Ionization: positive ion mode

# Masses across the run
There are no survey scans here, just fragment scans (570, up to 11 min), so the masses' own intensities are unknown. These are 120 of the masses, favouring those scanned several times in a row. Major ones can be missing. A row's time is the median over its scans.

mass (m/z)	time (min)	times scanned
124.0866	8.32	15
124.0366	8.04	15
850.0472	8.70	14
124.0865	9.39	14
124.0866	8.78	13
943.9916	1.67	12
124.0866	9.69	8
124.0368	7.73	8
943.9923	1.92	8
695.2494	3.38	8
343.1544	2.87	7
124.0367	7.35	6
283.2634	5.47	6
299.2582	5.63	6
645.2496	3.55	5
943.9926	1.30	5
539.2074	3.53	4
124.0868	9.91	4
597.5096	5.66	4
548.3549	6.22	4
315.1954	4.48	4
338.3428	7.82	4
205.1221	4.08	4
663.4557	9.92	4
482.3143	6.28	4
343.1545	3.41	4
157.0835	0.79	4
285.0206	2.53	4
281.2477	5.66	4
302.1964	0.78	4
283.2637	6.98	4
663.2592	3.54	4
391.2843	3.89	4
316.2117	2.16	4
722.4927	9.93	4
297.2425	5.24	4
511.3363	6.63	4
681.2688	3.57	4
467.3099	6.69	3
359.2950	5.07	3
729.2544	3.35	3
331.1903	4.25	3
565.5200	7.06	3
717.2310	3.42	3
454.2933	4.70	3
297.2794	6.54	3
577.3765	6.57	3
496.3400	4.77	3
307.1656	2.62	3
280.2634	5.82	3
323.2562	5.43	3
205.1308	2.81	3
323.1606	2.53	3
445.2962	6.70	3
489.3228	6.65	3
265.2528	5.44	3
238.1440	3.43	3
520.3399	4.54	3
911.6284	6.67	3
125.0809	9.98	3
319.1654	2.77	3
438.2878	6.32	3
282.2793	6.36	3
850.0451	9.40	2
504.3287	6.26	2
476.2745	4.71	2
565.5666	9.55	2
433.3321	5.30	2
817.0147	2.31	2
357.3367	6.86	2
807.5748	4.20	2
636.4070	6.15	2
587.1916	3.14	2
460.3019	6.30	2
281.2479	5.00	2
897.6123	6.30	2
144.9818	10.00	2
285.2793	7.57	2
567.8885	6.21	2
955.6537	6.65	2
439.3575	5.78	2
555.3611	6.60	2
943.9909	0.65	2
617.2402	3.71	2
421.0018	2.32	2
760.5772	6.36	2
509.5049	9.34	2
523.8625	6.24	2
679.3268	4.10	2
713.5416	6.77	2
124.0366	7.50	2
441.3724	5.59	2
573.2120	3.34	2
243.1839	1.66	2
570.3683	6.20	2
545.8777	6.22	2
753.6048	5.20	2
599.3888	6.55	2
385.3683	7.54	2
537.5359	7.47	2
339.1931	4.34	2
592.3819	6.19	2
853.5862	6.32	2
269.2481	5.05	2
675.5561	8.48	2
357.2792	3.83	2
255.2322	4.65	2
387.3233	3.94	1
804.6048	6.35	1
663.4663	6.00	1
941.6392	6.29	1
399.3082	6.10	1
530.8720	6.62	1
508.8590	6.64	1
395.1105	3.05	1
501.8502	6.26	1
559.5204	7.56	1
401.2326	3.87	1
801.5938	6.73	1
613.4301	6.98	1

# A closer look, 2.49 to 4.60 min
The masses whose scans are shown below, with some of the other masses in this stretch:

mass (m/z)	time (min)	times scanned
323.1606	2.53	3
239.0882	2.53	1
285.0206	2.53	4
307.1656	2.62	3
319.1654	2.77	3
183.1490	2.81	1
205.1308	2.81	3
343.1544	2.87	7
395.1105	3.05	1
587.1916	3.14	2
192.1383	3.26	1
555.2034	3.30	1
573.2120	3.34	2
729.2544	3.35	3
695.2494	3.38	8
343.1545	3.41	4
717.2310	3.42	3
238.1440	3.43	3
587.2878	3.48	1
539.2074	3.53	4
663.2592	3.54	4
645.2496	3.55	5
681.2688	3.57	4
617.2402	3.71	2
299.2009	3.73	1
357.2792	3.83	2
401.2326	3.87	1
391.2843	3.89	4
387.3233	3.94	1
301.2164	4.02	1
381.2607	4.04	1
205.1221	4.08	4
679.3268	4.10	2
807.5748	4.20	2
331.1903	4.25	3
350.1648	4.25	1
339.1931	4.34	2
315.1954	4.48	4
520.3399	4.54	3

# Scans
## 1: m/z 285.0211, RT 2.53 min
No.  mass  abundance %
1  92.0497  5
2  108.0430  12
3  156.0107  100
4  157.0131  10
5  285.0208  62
C10H9ClN4O2S, seen as [M+H]+; assigned to Sulfachloropyridazine, Nc1ccc(S(=O)(=O)Nc2ccc(Cl)nn2)cc1.
Structure candidates for C10H9ClN4O2S [M+H]+, most likely first:
Sulfachloropyridazine, Nc1ccc(S(=O)(=O)Nc2ccc(Cl)nn2)cc1 0.91
Sulfaclozine, Nc1ccc(S(=O)(=O)Nc2cncc(Cl)n2)cc1 0.04
something else 0.05
Peaks:
m/z 285.0208 precursor
m/z 156.0107 C6H6NO2S+
m/z 108.0430 C4H4N4+•
m/z 92.0497 C6H6N+

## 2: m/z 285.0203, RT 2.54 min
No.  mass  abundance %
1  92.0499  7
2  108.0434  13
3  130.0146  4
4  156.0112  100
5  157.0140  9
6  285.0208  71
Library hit: Sulfachloropyridazine; C10H9ClN4O2S; [M+H]+; c1(NS(=O)(=O)c2ccc(N)cc2)ccc(Cl)nn1. Could also be Sulfaclozine (Nc1ccc(S(=O)(=O)Nc2cncc(Cl)n2)cc1).
Peaks:
m/z 285.0208 precursor
m/z 156.0112 C6H6NO2S+
m/z 108.0434 C6H6NO+
m/z 92.0499 C6H6N+

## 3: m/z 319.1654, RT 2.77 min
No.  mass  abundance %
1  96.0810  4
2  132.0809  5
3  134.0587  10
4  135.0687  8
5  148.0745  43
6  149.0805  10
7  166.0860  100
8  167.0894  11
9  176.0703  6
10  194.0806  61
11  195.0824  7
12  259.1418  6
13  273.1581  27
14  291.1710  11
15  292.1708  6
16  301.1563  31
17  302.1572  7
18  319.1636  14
Ion C17H23N2O4+, likely [M+H]+ of C17H22N2O4; structure open.
Peaks:
m/z 319.1636 precursor
m/z 301.1563 C17H21N2O3+
m/z 291.1710 C16H23N2O3+
m/z 273.1581 C16H21N2O2+
m/z 194.0806 C10H12NO3+
m/z 176.0703 C10H10NO2+
m/z 166.0860 C9H12NO2+
m/z 148.0745 C9H10NO+
m/z 132.0809 C9H10N+
m/z 96.0810 C6H10N+

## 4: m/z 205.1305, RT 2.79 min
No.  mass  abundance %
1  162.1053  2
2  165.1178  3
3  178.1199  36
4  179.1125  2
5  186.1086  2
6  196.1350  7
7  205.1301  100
Composition C10H18N2NaO+; not identified further.
Peaks:
m/z 205.1301 precursor
m/z 178.1199 C9H17NNaO+

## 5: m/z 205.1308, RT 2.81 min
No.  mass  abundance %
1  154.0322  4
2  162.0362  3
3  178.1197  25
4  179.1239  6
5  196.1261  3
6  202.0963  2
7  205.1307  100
Composition C10H18N2NaO+; not identified further.
Peaks:
m/z 205.1307 precursor
m/z 178.1197 C9H17NNaO+

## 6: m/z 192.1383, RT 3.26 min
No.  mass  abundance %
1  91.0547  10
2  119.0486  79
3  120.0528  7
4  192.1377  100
Composition C12H18NO+; not identified further. Class: Benzene and substituted derivatives.
Peaks:
m/z 192.1377 precursor
m/z 119.0486 C8H7O+
m/z 91.0547 C7H7+

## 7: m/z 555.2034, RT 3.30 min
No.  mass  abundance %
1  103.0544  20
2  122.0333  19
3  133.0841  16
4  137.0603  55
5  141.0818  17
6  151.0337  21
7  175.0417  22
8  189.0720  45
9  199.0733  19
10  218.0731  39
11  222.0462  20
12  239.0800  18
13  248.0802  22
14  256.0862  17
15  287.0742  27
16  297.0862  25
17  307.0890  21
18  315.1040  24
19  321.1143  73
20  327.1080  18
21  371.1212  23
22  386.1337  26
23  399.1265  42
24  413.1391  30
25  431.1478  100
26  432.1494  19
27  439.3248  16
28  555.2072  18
Small ions: 103.0544 C8H7+.

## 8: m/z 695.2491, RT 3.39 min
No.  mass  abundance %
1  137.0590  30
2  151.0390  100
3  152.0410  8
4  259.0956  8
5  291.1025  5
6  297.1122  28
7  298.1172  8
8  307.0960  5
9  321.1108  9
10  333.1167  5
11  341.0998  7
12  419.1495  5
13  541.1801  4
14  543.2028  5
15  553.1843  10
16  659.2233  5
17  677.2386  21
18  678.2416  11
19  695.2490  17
Composition C40H39O11+; not identified further.
Peaks:
m/z 695.2490 precursor
m/z 677.2386 C40H37O10+
m/z 659.2233 C40H35O9+
m/z 553.1843 C33H29O8+
m/z 543.2028 C32H31O8+
m/z 419.1495 C25H23O6+
m/z 341.0998 C19H17O6+
m/z 333.1167 C14H21O9+
m/z 321.1108 C20H17O4+
m/z 307.0960 C19H15O4+
m/z 297.1122 C18H17O4+
m/z 291.1025 C19H15O3+
m/z 259.0956 C15H15O4+
m/z 151.0390 C8H7O3+
m/z 137.0590 C8H9O2+

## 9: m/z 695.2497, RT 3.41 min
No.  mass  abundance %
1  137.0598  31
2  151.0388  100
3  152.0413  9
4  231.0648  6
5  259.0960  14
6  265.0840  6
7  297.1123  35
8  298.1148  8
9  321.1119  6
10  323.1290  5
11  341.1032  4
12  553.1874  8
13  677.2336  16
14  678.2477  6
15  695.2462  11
Composition C40H39O11+; not identified further.
Peaks:
m/z 695.2462 precursor
m/z 677.2336 C40H37O10+
m/z 553.1874 C33H29O8+
m/z 341.1032 C19H17O6+
m/z 323.1290 C20H19O4+
m/z 321.1119 C20H17O4+
m/z 297.1123 C18H17O4+
m/z 265.0840 C17H13O3+
m/z 259.0960 C15H15O4+
m/z 231.0648 C13H11O4+
m/z 151.0388 C8H7O3+
m/z 137.0598 C8H9O2+

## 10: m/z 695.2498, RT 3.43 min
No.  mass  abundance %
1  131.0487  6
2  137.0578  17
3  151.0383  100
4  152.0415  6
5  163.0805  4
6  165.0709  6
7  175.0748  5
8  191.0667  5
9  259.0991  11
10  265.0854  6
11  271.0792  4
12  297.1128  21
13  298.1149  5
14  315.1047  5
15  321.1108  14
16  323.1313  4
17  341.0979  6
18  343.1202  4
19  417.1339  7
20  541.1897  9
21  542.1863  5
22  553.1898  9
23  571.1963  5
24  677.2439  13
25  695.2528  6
Composition C40H39O11+; not identified further.
Peaks:
m/z 695.2528 precursor
m/z 571.1963 C33H31O9+
m/z 417.1339 C25H21O6+
m/z 323.1313 C13H23O9+
m/z 321.1108 C20H17O4+
m/z 297.1128 C18H17O4+
m/z 271.0792 C12H15O7+
m/z 265.0854 C17H13O3+
m/z 175.0748 C11H11O2+
m/z 151.0383 C8H7O3+
m/z 131.0487 C9H7O+

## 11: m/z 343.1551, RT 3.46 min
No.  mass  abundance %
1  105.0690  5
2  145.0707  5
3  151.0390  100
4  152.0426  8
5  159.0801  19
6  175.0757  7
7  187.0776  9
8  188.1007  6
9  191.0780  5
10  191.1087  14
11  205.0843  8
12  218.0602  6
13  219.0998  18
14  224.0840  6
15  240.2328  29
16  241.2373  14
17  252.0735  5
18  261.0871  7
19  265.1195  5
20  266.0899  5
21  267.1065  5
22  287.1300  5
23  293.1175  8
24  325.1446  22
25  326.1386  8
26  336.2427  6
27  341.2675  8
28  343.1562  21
Composition C20H23O5+; not identified further.
Peaks:
m/z 343.1562 precursor
m/z 325.1446 C20H21O4+
m/z 293.1175 C19H17O3+
m/z 219.0998 C13H15O3+
m/z 205.0843 C12H13O3+
m/z 175.0757 C11H11O2+
m/z 159.0801 C11H11O+
m/z 151.0390 C8H7O3+
m/z 105.0690 C8H9+

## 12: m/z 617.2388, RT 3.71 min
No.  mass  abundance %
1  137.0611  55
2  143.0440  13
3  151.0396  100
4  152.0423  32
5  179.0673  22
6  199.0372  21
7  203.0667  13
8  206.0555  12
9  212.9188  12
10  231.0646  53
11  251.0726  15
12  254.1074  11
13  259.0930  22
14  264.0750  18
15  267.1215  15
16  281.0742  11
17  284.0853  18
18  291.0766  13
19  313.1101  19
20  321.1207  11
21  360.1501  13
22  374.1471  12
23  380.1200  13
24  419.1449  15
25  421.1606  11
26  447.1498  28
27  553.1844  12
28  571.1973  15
Mass differences fit C2H6O to 571.1973. Small ions: 143.0440 C5H7N2O3+.

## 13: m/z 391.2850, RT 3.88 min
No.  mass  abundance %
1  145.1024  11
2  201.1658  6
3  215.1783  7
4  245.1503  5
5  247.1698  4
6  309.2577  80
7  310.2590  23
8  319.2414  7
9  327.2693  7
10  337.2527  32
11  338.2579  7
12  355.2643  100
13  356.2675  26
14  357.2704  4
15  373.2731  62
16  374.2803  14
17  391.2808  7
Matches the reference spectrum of 12-Ketolithocholic acid. Formula C24H38O4, ion [M+H]+, structure C12CCC3C(CC(=O)C4(C)C(C(C)CCC(=O)O)CCC34)C1(C)CCC(O)C2.
Peaks:
m/z 391.2808 precursor
m/z 374.2803 C24H38O3+•
m/z 373.2731 C24H37O3+
m/z 355.2643 C24H35O2+
m/z 337.2527 C24H33O+
m/z 327.2693 C23H35O+
m/z 319.2414 C24H31+
m/z 309.2577 C23H33+
m/z 247.1698 C16H23O2+
m/z 215.1783 C16H23+

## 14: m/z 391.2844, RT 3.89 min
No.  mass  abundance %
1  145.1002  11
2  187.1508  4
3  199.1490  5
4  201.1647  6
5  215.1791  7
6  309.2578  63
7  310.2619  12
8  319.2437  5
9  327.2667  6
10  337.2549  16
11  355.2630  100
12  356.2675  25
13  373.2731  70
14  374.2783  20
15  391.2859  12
Putatively 12-Ketolithocholic acid (C24H38O4, [M+H]+): CC(CCC(=O)O)C1CCC2C3CCC4CC(O)CCC4(C)C3CC(=O)C12C.
Peaks:
m/z 391.2859 precursor
m/z 373.2731 C24H37O3+
m/z 355.2630 C24H35O2+
m/z 327.2667 C23H35O+
m/z 319.2437 C24H31+
m/z 309.2578 C23H33+
m/z 215.1791 C16H23+
m/z 201.1647 C15H21+
m/z 199.1490 C15H19+
m/z 145.1002 C11H13+

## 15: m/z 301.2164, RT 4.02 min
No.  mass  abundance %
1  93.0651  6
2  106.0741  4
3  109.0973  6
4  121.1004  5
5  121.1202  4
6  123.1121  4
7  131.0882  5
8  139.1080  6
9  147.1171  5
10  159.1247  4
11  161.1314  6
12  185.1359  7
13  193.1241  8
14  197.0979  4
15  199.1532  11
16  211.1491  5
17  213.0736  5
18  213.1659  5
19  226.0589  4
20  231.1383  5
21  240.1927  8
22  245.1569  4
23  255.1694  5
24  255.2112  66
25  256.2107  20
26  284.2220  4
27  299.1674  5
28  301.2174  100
Composition C20H29O2+; not identified further.
Structure candidates, most likely first:
C=CC1=C2C=CC3C(C)(C(=O)O)CCCC3(C)C2CCC1C as [M+H]+ 0.07
(Ent-7alpha)-7-Hydroxy-8(14),15-pimaradien-19-oic acid, C=CC1(C)C=C2C(O)CC3C(C)(C(=O)O)CCCC3(C)C2CC1 as [M+H-H2O]+ 0.05
something else 0.88
Peaks:
m/z 301.2174 precursor
m/z 255.2112 C19H27+
m/z 231.1383 C15H19O2+
m/z 211.1491 C16H19+
m/z 161.1314 C12H17+
m/z 147.1171 C11H15+
m/z 121.1004 C9H13+

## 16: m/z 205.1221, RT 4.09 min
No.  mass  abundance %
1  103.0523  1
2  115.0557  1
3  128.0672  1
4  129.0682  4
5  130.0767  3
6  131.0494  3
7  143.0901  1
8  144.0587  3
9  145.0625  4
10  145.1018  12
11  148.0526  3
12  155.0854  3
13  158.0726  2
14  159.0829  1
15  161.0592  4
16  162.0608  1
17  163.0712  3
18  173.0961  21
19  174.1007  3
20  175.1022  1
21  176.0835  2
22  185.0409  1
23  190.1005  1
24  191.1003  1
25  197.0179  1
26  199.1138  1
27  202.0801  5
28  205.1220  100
Composition C13H17O2+; not identified further.
Peaks:
m/z 205.1220 precursor
m/z 173.0961 C12H13O+
m/z 161.0592 C10H9O2+
m/z 155.0854 C12H11+
m/z 148.0526 C9H8O2+•
m/z 145.1018 C11H13+
m/z 131.0494 C9H7O+
m/z 130.0767 C10H10+•

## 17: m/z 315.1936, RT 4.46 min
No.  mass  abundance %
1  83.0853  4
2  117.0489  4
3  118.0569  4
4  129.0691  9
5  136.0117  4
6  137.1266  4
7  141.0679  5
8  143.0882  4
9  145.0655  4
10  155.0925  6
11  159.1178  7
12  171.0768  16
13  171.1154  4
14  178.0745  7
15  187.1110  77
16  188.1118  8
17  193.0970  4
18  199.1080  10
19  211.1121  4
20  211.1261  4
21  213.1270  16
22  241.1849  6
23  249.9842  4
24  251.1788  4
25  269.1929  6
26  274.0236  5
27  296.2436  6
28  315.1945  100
Tentatively CC(C)c1ccc2c(c1)C(=O)CC1C(C)(C(=O)O)CCCC21C or a related isomer (C20H26O3, [M+H]+).
Structure candidates for C20H26O3 [M+H]+, most likely first:
CC(C)c1ccc2c(c1)C(=O)CC1C(C)(C(=O)O)CCCC21C 0.45
something else 0.55
Peaks:
m/z 315.1945 precursor
m/z 251.1788 C19H23+
m/z 213.1270 C15H17O+
m/z 211.1121 C15H15O+
m/z 187.1110 C13H15O+
m/z 145.0655 C10H9O+
m/z 129.0691 C10H9+
m/z 83.0853 C6H11+

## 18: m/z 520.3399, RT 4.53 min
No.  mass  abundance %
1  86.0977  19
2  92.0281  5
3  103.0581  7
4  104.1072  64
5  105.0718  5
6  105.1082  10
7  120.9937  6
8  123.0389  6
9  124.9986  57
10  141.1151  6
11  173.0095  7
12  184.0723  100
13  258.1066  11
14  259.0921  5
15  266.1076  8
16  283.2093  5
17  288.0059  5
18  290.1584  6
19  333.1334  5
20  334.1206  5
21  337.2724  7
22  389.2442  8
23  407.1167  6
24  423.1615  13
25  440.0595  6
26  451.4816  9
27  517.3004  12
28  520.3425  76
LPC 18:2, C26H50NO7P, [M+H]+; lysophosphatidylcholine by its class-specific fragments.
Peaks:
m/z 520.3425 precursor
m/z 389.2442 C20H38O5P+
m/z 337.2724 C21H37O3+
m/z 259.0921 C8H20O7P+
m/z 184.0723 C5H15NO4P+
m/z 124.9986 C2H6O4P+
m/z 104.1072 C5H14NO+

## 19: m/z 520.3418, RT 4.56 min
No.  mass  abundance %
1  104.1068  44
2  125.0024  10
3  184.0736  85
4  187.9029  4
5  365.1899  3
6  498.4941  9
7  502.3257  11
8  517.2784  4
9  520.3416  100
[M+H]+ of LPC 18:2, C26H50NO7P (rule-based lipid annotation).
Peaks:
m/z 520.3416 precursor
m/z 502.3257 C26H49NO6P+
m/z 184.0736 C5H15NO4P+
m/z 104.1068 C5H14NO+

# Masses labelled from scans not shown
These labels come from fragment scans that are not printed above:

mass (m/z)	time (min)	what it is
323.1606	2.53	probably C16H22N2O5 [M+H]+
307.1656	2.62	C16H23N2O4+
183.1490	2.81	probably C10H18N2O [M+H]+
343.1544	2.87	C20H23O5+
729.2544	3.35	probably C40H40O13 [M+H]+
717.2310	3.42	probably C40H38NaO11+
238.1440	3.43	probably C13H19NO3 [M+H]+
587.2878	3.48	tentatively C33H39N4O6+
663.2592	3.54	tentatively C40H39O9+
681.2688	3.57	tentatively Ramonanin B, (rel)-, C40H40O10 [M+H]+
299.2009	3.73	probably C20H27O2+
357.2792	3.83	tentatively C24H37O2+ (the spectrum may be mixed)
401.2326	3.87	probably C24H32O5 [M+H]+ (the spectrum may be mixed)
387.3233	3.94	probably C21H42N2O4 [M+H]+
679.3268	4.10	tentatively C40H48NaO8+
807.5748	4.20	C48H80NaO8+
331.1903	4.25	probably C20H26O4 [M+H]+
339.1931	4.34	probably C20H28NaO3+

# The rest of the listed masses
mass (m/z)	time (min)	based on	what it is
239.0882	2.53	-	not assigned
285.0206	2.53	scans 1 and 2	Sulfachloropyridazine, C10H9ClN4O2S [M+H]+, often an added standard
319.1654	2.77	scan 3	probably C17H22N2O4 [M+H]+
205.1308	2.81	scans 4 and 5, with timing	probably [M+Na]+ of the molecule that gives 183.1490 (C10H18N2O)
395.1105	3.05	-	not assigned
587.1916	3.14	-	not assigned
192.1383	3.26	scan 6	C12H18NO+
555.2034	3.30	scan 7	not assigned
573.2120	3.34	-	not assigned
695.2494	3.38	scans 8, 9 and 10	C40H39O11+
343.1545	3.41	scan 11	C20H23O5+
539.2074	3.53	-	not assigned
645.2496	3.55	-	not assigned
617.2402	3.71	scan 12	not assigned
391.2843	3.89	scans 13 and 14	putatively 12-Ketolithocholic acid, C24H38O4 [M+H]+
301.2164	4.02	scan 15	C20H29O2+
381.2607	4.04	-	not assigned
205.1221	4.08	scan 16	C13H17O2+
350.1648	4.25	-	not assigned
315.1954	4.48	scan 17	tentatively CC(C)c1ccc2c(c1)C(=O)CC1C(C)(C(=O)O)CCCC21C or an isomer, C20H26O3 [M+H]+
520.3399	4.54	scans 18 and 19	LPC 18:2, C26H50NO7P [M+H]+

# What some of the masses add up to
- At 2.81 min, 2 masses probably come from one molecule, C10H18N2O: 183.1490 [M+H]+ and 205.1308 [M+Na]+.